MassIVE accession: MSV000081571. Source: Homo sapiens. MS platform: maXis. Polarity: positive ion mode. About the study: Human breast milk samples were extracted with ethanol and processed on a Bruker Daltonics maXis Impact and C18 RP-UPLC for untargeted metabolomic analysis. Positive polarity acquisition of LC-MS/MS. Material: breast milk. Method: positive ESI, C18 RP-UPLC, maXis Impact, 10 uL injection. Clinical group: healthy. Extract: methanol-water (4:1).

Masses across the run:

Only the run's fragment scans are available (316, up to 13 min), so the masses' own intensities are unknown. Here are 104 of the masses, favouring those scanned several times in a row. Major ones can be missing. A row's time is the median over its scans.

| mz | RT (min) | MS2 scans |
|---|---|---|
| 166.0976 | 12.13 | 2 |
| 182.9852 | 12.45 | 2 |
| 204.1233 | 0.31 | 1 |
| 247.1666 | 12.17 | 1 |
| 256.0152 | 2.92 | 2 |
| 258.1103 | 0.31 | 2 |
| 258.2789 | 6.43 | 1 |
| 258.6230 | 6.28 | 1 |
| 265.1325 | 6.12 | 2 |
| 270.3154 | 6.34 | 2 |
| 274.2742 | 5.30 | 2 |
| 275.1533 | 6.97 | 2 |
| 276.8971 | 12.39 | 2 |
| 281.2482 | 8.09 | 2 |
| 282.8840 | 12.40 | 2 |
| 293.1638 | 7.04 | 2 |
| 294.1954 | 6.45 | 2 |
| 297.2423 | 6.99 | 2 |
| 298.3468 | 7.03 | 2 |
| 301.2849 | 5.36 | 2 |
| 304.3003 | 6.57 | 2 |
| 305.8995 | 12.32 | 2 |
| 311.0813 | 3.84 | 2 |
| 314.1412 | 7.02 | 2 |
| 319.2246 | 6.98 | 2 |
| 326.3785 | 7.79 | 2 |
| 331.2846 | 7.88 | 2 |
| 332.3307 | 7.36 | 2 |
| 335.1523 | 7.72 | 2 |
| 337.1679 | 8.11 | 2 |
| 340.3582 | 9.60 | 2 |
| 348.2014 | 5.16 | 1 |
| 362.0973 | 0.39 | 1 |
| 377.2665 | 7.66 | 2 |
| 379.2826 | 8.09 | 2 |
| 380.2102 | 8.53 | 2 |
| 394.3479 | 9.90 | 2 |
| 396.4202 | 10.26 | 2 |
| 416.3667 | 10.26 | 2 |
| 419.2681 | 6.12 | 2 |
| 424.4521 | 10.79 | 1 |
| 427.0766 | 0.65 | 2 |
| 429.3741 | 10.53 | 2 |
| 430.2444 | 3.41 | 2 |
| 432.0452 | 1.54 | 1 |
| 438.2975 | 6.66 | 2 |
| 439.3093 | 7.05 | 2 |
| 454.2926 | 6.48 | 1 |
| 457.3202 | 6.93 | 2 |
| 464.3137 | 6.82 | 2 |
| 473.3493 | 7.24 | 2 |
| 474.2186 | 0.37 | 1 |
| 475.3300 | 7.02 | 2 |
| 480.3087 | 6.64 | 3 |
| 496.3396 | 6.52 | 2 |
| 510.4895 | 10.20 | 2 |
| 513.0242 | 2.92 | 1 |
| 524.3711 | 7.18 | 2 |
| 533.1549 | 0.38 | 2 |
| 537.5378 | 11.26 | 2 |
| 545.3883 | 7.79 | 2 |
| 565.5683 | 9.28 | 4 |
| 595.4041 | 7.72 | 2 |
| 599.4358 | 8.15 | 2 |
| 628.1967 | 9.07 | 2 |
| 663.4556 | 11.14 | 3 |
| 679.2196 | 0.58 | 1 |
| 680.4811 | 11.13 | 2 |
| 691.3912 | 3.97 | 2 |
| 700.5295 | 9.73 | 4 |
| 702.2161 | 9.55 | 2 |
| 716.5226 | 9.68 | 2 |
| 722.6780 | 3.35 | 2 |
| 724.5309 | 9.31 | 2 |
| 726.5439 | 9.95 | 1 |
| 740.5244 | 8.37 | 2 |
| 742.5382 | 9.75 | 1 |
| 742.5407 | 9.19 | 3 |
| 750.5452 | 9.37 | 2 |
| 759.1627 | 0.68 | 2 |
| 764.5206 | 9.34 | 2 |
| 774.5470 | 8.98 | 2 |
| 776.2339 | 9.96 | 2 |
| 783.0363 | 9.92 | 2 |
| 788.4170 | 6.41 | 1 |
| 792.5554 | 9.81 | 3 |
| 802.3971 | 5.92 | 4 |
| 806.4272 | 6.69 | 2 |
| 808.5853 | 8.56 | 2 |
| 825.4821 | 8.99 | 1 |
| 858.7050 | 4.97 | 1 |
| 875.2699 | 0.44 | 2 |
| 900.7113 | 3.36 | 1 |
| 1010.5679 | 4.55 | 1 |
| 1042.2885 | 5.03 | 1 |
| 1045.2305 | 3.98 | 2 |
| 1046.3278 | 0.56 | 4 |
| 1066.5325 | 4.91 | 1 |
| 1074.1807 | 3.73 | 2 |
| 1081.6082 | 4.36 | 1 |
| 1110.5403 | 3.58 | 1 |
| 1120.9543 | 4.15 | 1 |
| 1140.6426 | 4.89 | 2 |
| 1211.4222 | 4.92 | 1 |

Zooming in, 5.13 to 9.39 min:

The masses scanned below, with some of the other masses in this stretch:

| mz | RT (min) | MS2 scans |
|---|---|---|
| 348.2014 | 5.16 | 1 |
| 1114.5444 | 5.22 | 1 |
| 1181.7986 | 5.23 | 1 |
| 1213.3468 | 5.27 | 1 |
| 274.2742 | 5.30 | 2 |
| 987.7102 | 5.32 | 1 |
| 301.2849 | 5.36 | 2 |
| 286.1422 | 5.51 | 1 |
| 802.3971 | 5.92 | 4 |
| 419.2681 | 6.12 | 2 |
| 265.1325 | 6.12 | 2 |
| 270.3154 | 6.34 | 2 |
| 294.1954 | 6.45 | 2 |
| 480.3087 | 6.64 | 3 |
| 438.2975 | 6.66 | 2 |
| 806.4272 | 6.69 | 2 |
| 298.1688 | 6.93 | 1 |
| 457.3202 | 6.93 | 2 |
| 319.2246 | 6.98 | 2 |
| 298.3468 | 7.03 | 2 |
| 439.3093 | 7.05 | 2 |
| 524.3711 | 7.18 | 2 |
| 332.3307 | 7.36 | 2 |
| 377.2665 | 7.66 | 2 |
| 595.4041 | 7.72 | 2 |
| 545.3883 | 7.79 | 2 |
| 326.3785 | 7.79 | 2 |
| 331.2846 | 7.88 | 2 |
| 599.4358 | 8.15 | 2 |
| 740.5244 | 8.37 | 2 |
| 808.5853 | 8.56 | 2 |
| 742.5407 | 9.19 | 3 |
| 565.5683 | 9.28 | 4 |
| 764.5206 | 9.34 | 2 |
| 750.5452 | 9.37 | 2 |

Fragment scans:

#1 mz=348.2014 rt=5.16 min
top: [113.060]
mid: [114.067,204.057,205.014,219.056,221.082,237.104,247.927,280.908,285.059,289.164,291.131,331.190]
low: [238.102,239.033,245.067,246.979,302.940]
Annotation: Tentatively Tetraethylene glycol dimethacrylate, C=C(C)C(=O)OCCOCCOCCOCCOC(=O)C(=C)C (C16H26O7, [M+NH4]+). Confidence 0.57.
Peak formulas, by exact mass:
  113.060 C6H9O2+
  289.164 C14H25O6+
Possible structures for C16H26O7 [M+NH4]+ (probability):
  Tetraethylene glycol dimethacrylate, C=C(C)C(=O)OCCOCCOCCOCCOC(=O)C(=C)C 0.57
  not listed 0.43

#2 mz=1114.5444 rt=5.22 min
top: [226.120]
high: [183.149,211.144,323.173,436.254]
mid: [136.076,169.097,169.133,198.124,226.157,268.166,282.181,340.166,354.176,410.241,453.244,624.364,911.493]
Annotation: Low-mass fragments fit 136.076 C8H10NO+.

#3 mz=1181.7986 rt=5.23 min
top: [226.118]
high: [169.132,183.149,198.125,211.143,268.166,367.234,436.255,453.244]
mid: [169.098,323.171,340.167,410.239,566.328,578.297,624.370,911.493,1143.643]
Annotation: Ion formula probably C56H105N14O13+. This ion alone may not settle the call. Confidence 0.67.
Peak formulas, by exact mass:
  183.149 C10H19N2O+
  198.125 C9H16N3O2+
  211.143 C11H19N2O2+
  226.118 C10H16N3O3+
  268.166 C13H22N3O3+
  340.167 C19H22N3O3+
  911.493 C39H67N12O13+

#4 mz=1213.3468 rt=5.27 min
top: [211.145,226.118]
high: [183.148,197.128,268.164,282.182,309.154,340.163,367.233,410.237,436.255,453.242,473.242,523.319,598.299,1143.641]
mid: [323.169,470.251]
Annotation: Not annotated.

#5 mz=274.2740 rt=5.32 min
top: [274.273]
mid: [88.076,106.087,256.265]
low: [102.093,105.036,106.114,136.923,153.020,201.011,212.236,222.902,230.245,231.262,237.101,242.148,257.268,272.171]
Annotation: The ion is C16H36NO2+.

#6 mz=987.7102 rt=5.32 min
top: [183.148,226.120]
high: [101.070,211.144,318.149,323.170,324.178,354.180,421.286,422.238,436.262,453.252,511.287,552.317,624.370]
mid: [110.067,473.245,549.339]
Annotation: Low-mass fragments fit 101.070 C4H9N2O+.

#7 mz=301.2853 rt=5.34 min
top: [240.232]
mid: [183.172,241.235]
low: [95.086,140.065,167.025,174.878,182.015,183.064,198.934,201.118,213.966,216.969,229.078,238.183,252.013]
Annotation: Tentatively lauramidopropyl dimethylamine oxide, CCCCCCCCCCCC(=O)NCCC[N+](C)(C)[O-] or a related isomer (C17H36N2O2, [M+H]+). This scan alone may not settle the call. Confidence 0.55.
Peak formulas, by exact mass:
  240.232 C15H30NO+

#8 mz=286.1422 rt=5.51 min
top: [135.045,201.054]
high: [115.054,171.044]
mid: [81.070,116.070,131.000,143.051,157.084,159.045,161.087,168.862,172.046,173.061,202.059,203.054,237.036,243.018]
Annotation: The ion is C17H20NO3+. This scan alone may not settle the call.

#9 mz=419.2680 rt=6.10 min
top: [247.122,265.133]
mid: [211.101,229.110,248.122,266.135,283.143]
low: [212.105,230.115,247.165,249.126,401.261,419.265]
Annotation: Candidate ion formulas, none certain: C19H39N4O4S+, score 0.14.

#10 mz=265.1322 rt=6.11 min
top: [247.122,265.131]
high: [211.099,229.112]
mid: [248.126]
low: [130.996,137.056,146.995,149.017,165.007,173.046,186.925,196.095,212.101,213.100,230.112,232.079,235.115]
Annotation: Neutral losses: H2O to 247.122. Candidate ion formulas, none certain: C10H22N2O4P+, score 0.08.

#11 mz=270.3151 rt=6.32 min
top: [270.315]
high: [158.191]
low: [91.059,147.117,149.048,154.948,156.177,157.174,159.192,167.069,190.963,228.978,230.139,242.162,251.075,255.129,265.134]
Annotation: Ion formula probably C18H40N+. May be an in-source fragment. Confidence 0.83.
Peak formulas, by exact mass:
  158.191 C10H24N+
  270.315 C18H40N+ (precursor)

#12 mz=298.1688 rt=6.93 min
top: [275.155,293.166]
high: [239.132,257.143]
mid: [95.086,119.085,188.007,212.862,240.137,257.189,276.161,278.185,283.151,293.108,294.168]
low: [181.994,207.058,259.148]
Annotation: Low-mass fragments fit 119.085 C9H11+, 95.086 C7H11+.

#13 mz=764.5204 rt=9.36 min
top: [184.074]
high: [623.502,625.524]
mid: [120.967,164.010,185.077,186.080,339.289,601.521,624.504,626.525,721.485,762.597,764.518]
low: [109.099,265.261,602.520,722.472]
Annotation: Ion formula probably C43H75NO8P+. Confidence 0.90. Likely class: Glycerophospholipids.
Peak formulas, by exact mass:
  184.074 C5H15NO4P+
  339.289 C21H39O3+
  601.521 C39H69O4+
  764.518 C43H75NO8P+ (precursor)

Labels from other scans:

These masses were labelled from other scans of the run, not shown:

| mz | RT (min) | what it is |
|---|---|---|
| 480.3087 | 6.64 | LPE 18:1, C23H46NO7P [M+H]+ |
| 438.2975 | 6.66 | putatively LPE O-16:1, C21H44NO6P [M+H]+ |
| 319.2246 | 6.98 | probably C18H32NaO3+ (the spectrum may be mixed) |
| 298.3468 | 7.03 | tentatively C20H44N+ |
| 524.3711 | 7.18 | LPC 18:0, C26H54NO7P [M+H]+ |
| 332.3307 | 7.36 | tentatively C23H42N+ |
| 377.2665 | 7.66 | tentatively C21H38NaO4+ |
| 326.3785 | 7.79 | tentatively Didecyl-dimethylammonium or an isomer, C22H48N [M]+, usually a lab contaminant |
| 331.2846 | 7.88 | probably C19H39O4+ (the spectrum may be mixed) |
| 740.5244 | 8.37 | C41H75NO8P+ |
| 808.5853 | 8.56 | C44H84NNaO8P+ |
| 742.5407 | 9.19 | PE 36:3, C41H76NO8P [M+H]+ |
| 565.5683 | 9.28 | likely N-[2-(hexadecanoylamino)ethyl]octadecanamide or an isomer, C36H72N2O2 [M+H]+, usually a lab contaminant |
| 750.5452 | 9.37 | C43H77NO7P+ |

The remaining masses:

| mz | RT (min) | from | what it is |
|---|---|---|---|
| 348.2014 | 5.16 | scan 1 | tentatively Tetraethylene glycol dimethacrylate, C16H26O7 [M+NH4]+, usually a lab contaminant |
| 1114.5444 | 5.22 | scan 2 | not assigned |
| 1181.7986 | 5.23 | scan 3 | tentatively C56H105N14O13+ |
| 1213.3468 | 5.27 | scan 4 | not assigned |
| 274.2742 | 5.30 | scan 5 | probably C16H36NO2+ |
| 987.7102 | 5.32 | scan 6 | not assigned |
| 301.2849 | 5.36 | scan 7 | tentatively lauramidopropyl dimethylamine oxide or an isomer, C17H36N2O2 [M+H]+, usually a lab contaminant |
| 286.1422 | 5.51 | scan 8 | probably C17H20NO3+ |
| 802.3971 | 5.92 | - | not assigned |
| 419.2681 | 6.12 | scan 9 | not assigned |
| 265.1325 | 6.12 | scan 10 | not assigned |
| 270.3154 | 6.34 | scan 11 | tentatively C18H40N+ |
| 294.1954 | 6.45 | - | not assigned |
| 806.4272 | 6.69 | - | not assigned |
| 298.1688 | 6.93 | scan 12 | not assigned |
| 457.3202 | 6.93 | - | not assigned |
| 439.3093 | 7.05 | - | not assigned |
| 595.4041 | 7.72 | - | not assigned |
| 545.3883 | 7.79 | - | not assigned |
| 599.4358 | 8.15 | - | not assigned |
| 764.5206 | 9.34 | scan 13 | tentatively C43H75NO8P+ |